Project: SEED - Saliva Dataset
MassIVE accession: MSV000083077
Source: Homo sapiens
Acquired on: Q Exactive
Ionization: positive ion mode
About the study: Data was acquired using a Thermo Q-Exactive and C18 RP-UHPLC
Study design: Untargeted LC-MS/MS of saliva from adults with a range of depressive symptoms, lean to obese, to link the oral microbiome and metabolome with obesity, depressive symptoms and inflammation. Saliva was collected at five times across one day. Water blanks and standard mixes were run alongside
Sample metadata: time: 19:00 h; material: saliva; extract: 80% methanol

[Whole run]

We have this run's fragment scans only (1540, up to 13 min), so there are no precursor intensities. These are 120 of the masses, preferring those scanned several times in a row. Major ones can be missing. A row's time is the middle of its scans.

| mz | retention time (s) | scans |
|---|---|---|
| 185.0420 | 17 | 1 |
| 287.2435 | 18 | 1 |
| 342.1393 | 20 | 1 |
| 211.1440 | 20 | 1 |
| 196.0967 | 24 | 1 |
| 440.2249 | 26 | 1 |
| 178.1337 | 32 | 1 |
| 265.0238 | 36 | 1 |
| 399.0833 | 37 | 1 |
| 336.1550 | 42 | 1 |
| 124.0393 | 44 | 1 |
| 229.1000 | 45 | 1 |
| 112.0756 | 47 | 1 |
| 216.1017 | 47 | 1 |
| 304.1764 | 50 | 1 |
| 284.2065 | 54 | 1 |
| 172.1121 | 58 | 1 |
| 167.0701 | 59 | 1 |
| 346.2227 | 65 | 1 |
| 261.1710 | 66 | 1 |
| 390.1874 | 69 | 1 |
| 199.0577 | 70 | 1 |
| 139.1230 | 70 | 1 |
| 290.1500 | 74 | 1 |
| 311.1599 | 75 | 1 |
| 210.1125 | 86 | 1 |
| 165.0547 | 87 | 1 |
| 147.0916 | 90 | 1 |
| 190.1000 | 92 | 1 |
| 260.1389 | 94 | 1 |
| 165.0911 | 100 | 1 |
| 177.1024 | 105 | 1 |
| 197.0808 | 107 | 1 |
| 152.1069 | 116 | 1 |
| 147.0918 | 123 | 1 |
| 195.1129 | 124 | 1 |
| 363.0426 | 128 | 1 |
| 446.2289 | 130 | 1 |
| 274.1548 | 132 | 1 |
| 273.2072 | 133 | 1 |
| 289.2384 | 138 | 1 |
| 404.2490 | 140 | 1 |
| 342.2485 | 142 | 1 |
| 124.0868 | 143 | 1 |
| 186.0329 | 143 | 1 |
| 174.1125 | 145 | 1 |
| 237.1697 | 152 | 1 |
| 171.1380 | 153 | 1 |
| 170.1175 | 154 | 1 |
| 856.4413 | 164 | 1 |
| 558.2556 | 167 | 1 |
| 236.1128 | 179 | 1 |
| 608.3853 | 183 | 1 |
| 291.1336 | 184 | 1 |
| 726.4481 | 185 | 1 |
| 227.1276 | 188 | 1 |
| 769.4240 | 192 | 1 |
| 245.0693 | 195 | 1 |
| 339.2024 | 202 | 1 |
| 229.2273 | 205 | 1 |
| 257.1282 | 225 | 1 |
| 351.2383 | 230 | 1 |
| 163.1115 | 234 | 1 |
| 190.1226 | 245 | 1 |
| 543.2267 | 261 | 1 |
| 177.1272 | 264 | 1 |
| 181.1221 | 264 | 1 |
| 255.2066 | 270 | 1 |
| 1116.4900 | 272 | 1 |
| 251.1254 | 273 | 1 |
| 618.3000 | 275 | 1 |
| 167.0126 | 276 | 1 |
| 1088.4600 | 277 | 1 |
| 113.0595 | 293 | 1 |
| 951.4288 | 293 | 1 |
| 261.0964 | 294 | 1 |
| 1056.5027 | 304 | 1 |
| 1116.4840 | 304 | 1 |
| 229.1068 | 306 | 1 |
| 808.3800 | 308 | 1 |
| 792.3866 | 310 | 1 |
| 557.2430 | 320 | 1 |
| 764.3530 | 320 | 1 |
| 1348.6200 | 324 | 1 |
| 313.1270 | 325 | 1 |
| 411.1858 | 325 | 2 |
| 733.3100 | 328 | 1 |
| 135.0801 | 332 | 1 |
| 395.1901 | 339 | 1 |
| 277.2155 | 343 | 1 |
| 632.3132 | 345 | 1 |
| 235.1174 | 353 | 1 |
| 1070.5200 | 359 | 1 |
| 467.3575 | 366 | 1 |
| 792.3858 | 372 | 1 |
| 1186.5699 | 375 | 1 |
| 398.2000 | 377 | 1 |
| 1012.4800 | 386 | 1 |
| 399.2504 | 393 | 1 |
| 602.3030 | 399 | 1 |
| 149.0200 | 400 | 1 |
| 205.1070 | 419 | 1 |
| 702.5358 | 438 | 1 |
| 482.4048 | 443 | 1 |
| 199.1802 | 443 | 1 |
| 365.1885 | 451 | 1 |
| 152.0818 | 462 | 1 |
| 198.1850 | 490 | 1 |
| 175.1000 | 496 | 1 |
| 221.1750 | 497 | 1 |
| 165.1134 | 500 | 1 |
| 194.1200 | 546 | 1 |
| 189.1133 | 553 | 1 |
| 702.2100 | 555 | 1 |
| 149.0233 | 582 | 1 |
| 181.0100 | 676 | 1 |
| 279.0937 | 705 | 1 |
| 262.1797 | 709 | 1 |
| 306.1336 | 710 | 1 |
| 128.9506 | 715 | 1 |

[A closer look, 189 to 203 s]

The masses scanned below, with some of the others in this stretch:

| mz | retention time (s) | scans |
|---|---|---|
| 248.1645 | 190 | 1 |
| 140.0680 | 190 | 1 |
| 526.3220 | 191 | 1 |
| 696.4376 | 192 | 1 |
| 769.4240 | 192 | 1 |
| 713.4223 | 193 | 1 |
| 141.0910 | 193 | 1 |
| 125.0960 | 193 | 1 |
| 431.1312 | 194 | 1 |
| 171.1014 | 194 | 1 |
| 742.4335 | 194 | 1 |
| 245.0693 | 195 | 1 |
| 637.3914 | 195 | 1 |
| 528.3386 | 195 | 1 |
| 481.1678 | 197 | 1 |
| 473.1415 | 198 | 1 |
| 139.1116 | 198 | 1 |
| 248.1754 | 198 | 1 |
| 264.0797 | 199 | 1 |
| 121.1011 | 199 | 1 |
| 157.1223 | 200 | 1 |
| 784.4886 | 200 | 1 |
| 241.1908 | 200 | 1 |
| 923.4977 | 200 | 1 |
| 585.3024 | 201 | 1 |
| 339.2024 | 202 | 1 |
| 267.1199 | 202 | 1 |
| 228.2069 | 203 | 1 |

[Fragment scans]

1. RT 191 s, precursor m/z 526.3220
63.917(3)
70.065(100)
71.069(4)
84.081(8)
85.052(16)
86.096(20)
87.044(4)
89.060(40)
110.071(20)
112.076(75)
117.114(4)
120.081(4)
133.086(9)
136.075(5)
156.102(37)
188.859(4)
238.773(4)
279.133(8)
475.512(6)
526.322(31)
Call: Small ions: 156.102 C8H14NO2+, 133.086 C6H13O3+, 112.076 C6H10NO+, 110.071 C5H8N3+, 89.060 C4H9O2+, 86.096 C5H12N+, 84.081 C5H10N+, 70.065 C4H8N+. No confident formula. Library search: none.

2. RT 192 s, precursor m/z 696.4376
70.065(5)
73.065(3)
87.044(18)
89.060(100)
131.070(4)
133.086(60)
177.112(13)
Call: Likely HO-PEG15-OH, OCCOCCOCCOCCOCCOCCOCCOCCOCCOCCOCCOCCOCCOCCOCCO (C30H62O16, [M+NH4]+). (p = 0.89).
Assigned peaks: m/z 87.044 C4H7O2+ | m/z 89.060 C4H9O2+ (*CCOCCO) | m/z 131.070 C6H11O3+ | m/z 133.086 C6H13O3+ (*CCOCCOCCO) | m/z 177.112 C8H17O4+ (*CCOCCOCCOCCO)
Chance of each structure for C30H62O16 [M+NH4]+: HO-PEG15-OH, OCCOCCOCCOCCOCCOCCOCCOCCOCCOCCOCCOCCOCCOCCOCCO, p=89% | not listed, p=11%

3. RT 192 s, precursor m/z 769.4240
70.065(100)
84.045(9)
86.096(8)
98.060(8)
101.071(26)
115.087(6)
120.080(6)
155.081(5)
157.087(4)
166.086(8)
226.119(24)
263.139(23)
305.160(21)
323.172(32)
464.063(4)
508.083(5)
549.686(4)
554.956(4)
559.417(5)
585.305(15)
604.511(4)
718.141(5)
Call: Ion C38H57N8O9+, likely [M+H]+ of C38H56N8O9; structure open. (p = 0.82). Likely class: Carboxylic acids and derivatives.
Assigned peaks: m/z 70.065 C4H8N+ | m/z 84.045 C4H6NO+ | m/z 86.096 C5H12N+ | m/z 98.060 C5H8NO+ | m/z 101.071 C4H9N2O+ | m/z 115.087 C5H11N2O+ | m/z 120.080 C8H10N+ | m/z 155.081 C7H11N2O2+ | m/z 166.086 C9H12NO2+ | m/z 226.119 C10H16N3O3+ | m/z 263.139 C14H19N2O3+

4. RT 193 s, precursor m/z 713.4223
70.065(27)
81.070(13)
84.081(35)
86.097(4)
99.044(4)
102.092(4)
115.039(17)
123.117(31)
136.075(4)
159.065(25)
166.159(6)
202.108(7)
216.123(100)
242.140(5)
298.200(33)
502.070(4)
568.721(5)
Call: Ion formula probably C36H61N2O12+. (p = 0.67).
Assigned peaks: m/z 70.065 C4H8N+ | m/z 81.070 C6H9+ | m/z 84.081 C5H10N+ | m/z 115.039 C5H7O3+ | m/z 123.117 C9H15+ | m/z 159.065 C7H11O4+ | m/z 166.159 C11H20N+ | m/z 202.108 C9H16NO4+ | m/z 216.123 C10H18NO4+ | m/z 242.140 C12H20NO4+ | m/z 298.200 C16H28NO4+

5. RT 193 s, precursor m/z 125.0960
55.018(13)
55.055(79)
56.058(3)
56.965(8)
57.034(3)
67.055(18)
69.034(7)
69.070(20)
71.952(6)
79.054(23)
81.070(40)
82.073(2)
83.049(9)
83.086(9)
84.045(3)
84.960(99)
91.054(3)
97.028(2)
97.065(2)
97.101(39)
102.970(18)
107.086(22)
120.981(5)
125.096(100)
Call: Ion C8H13O+, likely [M+H]+ of C8H12O; structure open. (p = 0.79).
Assigned peaks: m/z 55.018 C3H3O+ (loss of C5H10) | m/z 55.055 C4H7+ (loss of C4H6O) | m/z 67.055 C5H7+ (loss of C3H6O) | m/z 69.034 C4H5O+ (loss of C4H8) | m/z 69.070 C5H9+ (loss of C3H4O) | m/z 79.054 C6H7+ (loss of C2H6O) | m/z 81.070 C6H9+ (loss of C2H4O) | m/z 83.049 C5H7O+ (loss of C3H6) | m/z 83.086 C6H11+ (loss of C2H2O) | m/z 97.101 C7H13+ (loss of CO) | m/z 107.086 C8H11+ (loss of H2O) | m/z 125.096 C8H13O+ precursor

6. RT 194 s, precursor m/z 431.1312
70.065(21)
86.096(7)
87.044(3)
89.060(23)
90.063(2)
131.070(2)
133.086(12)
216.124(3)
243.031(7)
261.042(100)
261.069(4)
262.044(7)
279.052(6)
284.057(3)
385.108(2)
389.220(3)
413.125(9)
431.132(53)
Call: Small ions: 133.086 C6H13O3+, 89.060 C4H9O2+, 86.096 C5H12N+, 70.065 C4H8N+. No confident formula. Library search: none.

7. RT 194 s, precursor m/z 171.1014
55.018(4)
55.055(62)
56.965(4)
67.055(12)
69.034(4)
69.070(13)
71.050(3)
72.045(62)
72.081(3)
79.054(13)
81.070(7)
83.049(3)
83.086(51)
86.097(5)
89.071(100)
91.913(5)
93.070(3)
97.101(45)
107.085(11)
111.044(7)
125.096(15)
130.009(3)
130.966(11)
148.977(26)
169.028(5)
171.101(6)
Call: The ion is C9H15O3+. (p = 1.00). Likely class: Lactones.
Assigned peaks: m/z 55.018 C3H3O+ (loss of C6H12O2) | m/z 55.055 C4H7+ (loss of C5H8O3) | m/z 67.055 C5H7+ (loss of C4H8O3) | m/z 69.034 C4H5O+ (loss of C5H10O2) | m/z 69.070 C5H9+ (loss of C4H6O3) | m/z 79.054 C6H7+ (loss of C3H8O3) | m/z 81.070 C6H9+ (loss of C3H6O3) | m/z 83.086 C6H11+ (loss of C3H4O3) | m/z 97.101 C7H13+ (loss of C2H2O3) | m/z 107.085 C8H11+ (loss of CH2O2 + H2O) | m/z 111.044 C6H7O2+ (loss of C3H8O) | m/z 125.096 C8H13O+ (loss of CH2O2) | m/z 171.101 C9H15O3+ precursor

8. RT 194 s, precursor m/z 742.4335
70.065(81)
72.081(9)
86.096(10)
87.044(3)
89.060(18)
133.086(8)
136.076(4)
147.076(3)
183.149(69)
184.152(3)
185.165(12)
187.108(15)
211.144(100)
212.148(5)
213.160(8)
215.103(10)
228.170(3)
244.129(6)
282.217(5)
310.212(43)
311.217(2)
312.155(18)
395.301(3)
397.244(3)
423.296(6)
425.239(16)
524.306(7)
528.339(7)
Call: Ion C34H60N7O11+, likely [M+H]+ of C34H59N7O11; structure open. (p = 0.99). Likely class: Carboxylic acids and derivatives.
Assigned peaks: m/z 70.065 C4H8N+ | m/z 72.081 C4H10N+ | m/z 86.096 C5H12N+ | m/z 89.060 C4H9O2+ | m/z 133.086 C6H13O3+ | m/z 183.149 C10H19N2O+ | m/z 185.165 C10H21N2O+ | m/z 187.108 C8H15N2O3+ | m/z 211.144 C11H19N2O2+ | m/z 213.160 C11H21N2O2+ | m/z 215.103 C9H15N2O4+ | m/z 244.129 C10H18N3O4+ | m/z 282.217 C15H28N3O2+ | m/z 310.212 C16H28N3O3+ | m/z 312.155 C14H22N3O5+

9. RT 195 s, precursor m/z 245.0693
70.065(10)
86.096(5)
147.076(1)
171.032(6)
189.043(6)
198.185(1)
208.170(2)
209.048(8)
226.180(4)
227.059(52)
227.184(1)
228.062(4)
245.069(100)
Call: Reads as metal adduct ion. (p = 0.92)

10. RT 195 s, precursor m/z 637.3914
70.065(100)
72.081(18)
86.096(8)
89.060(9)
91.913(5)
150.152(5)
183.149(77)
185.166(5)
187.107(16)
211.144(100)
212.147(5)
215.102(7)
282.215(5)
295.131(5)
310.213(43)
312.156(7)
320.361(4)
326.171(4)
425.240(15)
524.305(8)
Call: Ion C31H53N6O8+, likely [M+H]+ of C31H52N6O8; structure open. (p = 0.98).
Assigned peaks: m/z 70.065 C4H8N+ | m/z 72.081 C4H10N+ | m/z 86.096 C5H12N+ | m/z 183.149 C10H19N2O+ | m/z 187.107 C8H15N2O3+ | m/z 211.144 C11H19N2O2+ | m/z 215.102 C9H15N2O4+ | m/z 282.215 C10H28N5O4+ | m/z 295.131 C15H15N6O+ | m/z 310.213 C16H28N3O3+ | m/z 326.171 C15H24N3O5+ | m/z 425.240 C20H33N4O6+

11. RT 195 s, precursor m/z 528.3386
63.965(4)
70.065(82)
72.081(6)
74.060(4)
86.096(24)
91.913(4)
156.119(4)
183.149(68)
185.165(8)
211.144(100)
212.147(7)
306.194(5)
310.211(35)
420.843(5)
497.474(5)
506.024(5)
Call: Ion C25H46N5O7+, likely [M+H]+ of C25H45N5O7; structure open. (p = 0.98). Likely class: Polypeptides.
Assigned peaks: m/z 70.065 C4H8N+ | m/z 72.081 C4H10N+ | m/z 74.060 C3H8NO+ | m/z 86.096 C5H12N+ | m/z 183.149 C10H19N2O+ | m/z 185.165 C10H21N2O+ | m/z 211.144 C11H19N2O2+

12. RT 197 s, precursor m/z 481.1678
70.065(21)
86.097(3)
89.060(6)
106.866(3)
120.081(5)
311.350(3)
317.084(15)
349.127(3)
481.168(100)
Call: Mass differences fit C5H8O4 to 349.127. Small ions: 120.081 C8H10N+, 89.060 C4H9O2+, 86.097 C5H12N+, 70.065 C4H8N+. No confident formula. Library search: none.

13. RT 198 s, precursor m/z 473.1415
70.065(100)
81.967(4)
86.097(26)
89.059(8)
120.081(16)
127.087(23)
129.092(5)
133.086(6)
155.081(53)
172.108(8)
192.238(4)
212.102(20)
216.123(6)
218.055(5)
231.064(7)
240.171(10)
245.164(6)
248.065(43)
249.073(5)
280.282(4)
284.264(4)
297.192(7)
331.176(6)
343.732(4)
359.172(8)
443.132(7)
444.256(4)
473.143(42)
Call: Small ions: 155.081 C7H11N2O2+, 133.086 C6H13O3+, 127.087 C6H11N2O+, 120.081 C8H10N+, 89.059 C4H9O2+, 86.097 C5H12N+, 70.065 C4H8N+. No confident formula. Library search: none.

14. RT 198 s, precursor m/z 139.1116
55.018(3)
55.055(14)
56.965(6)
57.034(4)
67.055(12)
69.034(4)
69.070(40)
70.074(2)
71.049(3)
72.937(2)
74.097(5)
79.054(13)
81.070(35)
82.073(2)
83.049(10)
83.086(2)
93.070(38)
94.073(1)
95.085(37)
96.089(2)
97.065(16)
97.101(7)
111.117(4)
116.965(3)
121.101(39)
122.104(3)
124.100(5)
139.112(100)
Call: The ion is C9H15O+. (p = 1.00).
Assigned peaks: m/z 55.018 C3H3O+ (loss of C6H12) | m/z 55.055 C4H7+ (loss of C5H8O) | m/z 57.034 C3H5O+ (loss of C6H10) | m/z 67.055 C5H7+ (loss of C4H8O) | m/z 69.034 C4H5O+ (loss of C5H10) | m/z 69.070 C5H9+ (loss of C4H6O) | m/z 71.049 C4H7O+ (loss of C5H8) | m/z 79.054 C6H7+ (loss of C3H8O) | m/z 81.070 C6H9+ (loss of C3H6O) | m/z 83.049 C5H7O+ (loss of C4H8) | m/z 83.086 C6H11+ (loss of C3H4O) | m/z 93.070 C7H9+ (loss of C2H6O) | m/z 95.085 C7H11+ (loss of C2H4O) | m/z 97.065 C6H9O+ (loss of C3H6) | m/z 97.101 C7H13+ (loss of C2H2O) | m/z 111.117 C8H15+ (loss of CO) | m/z 121.101 C9H13+ (loss of H2O) | m/z 139.112 C9H15O+ precursor

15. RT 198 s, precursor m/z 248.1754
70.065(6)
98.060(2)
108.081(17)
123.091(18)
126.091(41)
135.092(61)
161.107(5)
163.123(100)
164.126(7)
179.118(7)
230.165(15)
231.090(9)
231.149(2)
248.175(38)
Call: Ion formula probably C14H22N3O+. (p = 0.79).
Assigned peaks: m/z 70.065 C4H8N+ (loss of C10H14N2O) | m/z 108.081 C7H10N+ (loss of C7H12N2O) | m/z 123.091 C7H11N2+ (loss of C7H11NO) | m/z 126.091 C7H12NO+ (loss of C7H10N2) | m/z 135.092 C8H11N2+ (loss of C6H11NO) | m/z 161.107 C10H13N2+ (loss of C4H9NO) | m/z 163.123 C10H15N2+ (loss of C4H7NO) | m/z 179.118 C10H15N2O+ (loss of C4H7N) | m/z 230.165 C14H20N3+ (loss of H2O) | m/z 248.175 C14H22N3O+ precursor

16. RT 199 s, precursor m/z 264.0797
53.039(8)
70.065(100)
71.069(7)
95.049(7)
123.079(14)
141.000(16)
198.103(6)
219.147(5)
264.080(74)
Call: Tentatively N-(4,6-dimethylpyrimidin-2-yl)benzenesulfonamide, Cc1cc(C)nc(NS(=O)(=O)c2ccccc2)n1 (C12H13N3O2S, [M+H]+). (p = 0.63). Likely class: Benzene and substituted derivatives.
Assigned peaks: m/z 53.039 C4H5+ | m/z 70.065 C4H8N+ (loss of C8H6N2O2S) | m/z 95.049 C6H7O+ (loss of C6H7N3OS) | m/z 123.079 C6H9N3+• | m/z 141.000 C6H5O2S+ (loss of C6H9N3) | m/z 198.103 C12H12N3+ (loss of H2O2S) | m/z 264.080 C12H14N3O2S+ precursor
Chance of each structure for C12H13N3O2S [M+H]+: N-(4,6-dimethylpyrimidin-2-yl)benzenesulfonamide, Cc1cc(C)nc(NS(=O)(=O)c2ccccc2)n1, p=63% | not listed, p=37%

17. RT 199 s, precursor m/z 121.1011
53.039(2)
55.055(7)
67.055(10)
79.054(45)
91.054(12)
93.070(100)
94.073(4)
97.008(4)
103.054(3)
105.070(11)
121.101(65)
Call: The ion is C9H13+. May be an in-source fragment. (p = 1.00).
Assigned peaks: m/z 55.055 C4H7+ (loss of C5H6) | m/z 67.055 C5H7+ (loss of C4H6) | m/z 79.054 C6H7+ (loss of C3H6) | m/z 91.054 C7H7+ (loss of C2H6) | m/z 93.070 C7H9+ (loss of C2H4) | m/z 105.070 C8H9+ (loss of CH4) | m/z 121.101 C9H13+ precursor

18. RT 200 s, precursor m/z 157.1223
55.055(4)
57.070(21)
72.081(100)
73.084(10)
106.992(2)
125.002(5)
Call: Ion C9H17O2+, likely [M+H]+ of C9H16O2; structure open. Much of the strong signal is not assigned to this ion.

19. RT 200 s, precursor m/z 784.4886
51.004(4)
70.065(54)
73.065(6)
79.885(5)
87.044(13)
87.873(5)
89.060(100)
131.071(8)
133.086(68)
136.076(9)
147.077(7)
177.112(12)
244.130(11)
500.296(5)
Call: The ion is C34H74NO18+. (p = 0.98).
Assigned peaks: m/z 73.065 C4H9O+ | m/z 87.044 C4H7O2+ | m/z 89.060 C4H9O2+ | m/z 131.071 C6H11O3+ | m/z 133.086 C6H13O3+ | m/z 177.112 C8H17O4+

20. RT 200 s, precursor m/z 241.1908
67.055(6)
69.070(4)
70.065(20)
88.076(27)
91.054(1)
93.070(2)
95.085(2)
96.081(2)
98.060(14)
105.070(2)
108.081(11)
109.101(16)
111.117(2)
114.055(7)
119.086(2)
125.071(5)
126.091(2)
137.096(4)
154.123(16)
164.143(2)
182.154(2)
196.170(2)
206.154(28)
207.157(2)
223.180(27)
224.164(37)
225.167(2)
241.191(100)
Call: The ion is C13H25N2O2+. (p = 0.98).
Assigned peaks: m/z 67.055 C5H7+ (loss of C8H18N2O2) | m/z 69.070 C5H9+ (loss of C8H16N2O2) | m/z 70.065 C4H8N+ (loss of C9H17NO2) | m/z 88.076 C4H10NO+ (loss of C9H15NO) | m/z 93.070 C7H9+ (loss of C6H16N2O2) | m/z 95.085 C7H11+ (loss of C6H14N2O2) | m/z 96.081 C6H10N+ (loss of C7H15NO2) | m/z 98.060 C5H8NO+ (loss of C8H17NO) | m/z 105.070 C8H9+ | m/z 108.081 C7H10N+ (loss of C6H15NO2) | m/z 109.101 C8H13+ (loss of C5H12N2O2) | m/z 111.117 C8H15+ (loss of C5H10N2O2) | m/z 114.055 C5H8NO2+ (loss of C8H17N) | m/z 119.086 C9H11+ | m/z 125.071 C6H9N2O+ (loss of C7H16O) | m/z 126.091 C7H12NO+ (loss of C6H13NO) | m/z 137.096 C9H13O+ (loss of C4H12N2O) | m/z 154.123 C9H16NO+ (loss of C4H9NO) | m/z 164.143 C11H18N+ (loss of C2H7NO2) | m/z 182.154 C11H20NO+ (loss of C2H5NO) | m/z 196.170 C12H22NO+ (loss of CH3NO) | m/z 206.154 C13H20NO+ (loss of H2O + NH3) | m/z 223.180 C13H23N2O+ (loss of H2O) | m/z 224.164 C13H22NO2+ (loss of NH3) | m/z 241.191 C13H25N2O2+ precursor

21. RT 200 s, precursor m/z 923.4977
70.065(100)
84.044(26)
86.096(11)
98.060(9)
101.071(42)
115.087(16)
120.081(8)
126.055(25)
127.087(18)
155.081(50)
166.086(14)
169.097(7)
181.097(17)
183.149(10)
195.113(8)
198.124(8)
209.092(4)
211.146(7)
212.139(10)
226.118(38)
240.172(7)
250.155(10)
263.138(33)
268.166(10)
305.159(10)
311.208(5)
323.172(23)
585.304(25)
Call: Ion C45H67N10O11+, likely [M+H]+ of C45H66N10O11; structure open. (p = 0.86). Likely class: Polypeptides.
Assigned peaks: m/z 70.065 C4H8N+ | m/z 84.044 C4H6NO+ | m/z 86.096 C5H12N+ | m/z 98.060 C5H8NO+ | m/z 101.071 C4H9N2O+ | m/z 115.087 C5H11N2O+ | m/z 120.081 C8H10N+ | m/z 126.055 C6H8NO2+ | m/z 127.087 C6H11N2O+ | m/z 155.081 C7H11N2O2+ | m/z 166.086 C9H12NO2+ | m/z 169.097 C8H13N2O2+ | m/z 181.097 C9H13N2O2+ | m/z 183.149 C10H19N2O+ | m/z 195.113 C10H15N2O2+ | m/z 198.124 C9H16N3O2+ | m/z 209.092 C10H13N2O3+ | m/z 212.139 C10H18N3O2+ | m/z 226.118 C10H16N3O3+ | m/z 250.155 C13H20N3O2+ | m/z 263.138 C14H19N2O3+ | m/z 268.166 C13H22N3O3+

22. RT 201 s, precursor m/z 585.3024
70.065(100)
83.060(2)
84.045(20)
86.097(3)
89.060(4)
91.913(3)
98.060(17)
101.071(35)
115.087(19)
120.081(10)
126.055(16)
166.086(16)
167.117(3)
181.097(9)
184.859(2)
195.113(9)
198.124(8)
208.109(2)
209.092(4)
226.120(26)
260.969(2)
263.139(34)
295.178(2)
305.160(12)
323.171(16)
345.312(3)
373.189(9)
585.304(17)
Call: Ion C29H41N6O7+, likely [M+H]+ of C29H40N6O7; structure open. (p = 1.00). Likely class: Polypeptides.
Assigned peaks: m/z 70.065 C4H8N+ | m/z 84.045 C4H6NO+ | m/z 98.060 C5H8NO+ | m/z 101.071 C4H9N2O+ | m/z 115.087 C5H11N2O+ | m/z 120.081 C8H10N+ | m/z 126.055 C6H8NO2+ | m/z 166.086 C9H12NO2+ | m/z 181.097 C9H13N2O2+ | m/z 195.113 C10H15N2O2+ | m/z 198.124 C9H16N3O2+ | m/z 226.120 C12H18O4+• | m/z 263.139 C14H19N2O3+ | m/z 323.171 C15H23N4O4+ | m/z 585.304 C29H41N6O7+ precursor
Chance of each structure for C29H40N6O7 [M+H]+: NC(=O)CCC(NC(=O)C1CCCN1C(=O)C1CCCN1)C(=O)N1CCCC1C(=O)NC(Cc1ccccc1)C(=O)O (in silico), p=22% | not listed, p=78%

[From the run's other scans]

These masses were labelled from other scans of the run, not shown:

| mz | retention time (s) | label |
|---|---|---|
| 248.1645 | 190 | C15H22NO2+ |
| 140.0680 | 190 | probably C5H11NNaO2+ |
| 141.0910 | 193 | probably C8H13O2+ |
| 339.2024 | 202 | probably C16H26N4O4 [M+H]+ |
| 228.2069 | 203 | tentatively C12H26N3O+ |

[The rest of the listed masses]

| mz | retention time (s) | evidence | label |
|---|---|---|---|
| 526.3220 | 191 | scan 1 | no label |
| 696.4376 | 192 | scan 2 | likely HO-PEG15-OH, C30H62O16 [M+NH4]+, usually a lab contaminant |
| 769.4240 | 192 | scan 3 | probably C38H56N8O9 [M+H]+ |
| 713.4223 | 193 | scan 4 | tentatively C36H61N2O12+ |
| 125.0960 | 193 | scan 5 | probably C8H12O [M+H]+ |
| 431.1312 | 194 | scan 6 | no label |
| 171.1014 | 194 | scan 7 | C9H15O3+ |
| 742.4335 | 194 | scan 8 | probably C34H59N7O11 [M+H]+ |
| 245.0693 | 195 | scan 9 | probably a metal adduct ion |
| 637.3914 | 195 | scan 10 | probably C31H52N6O8 [M+H]+ |
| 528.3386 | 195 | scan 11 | probably C25H45N5O7 [M+H]+ |
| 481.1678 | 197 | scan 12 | no label |
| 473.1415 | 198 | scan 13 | no label |
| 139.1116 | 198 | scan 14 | C9H15O+ |
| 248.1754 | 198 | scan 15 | tentatively C14H22N3O+ |
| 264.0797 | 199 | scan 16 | tentatively N-(4,6-dimethylpyrimidin-2-yl)benzenesulfonamide, C12H13N3O2S [M+H]+, often an added standard |
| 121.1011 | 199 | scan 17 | C9H13+ |
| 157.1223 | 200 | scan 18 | probably C9H16O2 [M+H]+ (the spectrum may be mixed) |
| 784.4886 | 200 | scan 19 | C34H74NO18+ |
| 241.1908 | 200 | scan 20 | C13H25N2O2+ |
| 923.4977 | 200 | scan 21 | probably C45H66N10O11 [M+H]+ |
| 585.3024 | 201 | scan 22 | probably C29H40N6O7 [M+H]+ |
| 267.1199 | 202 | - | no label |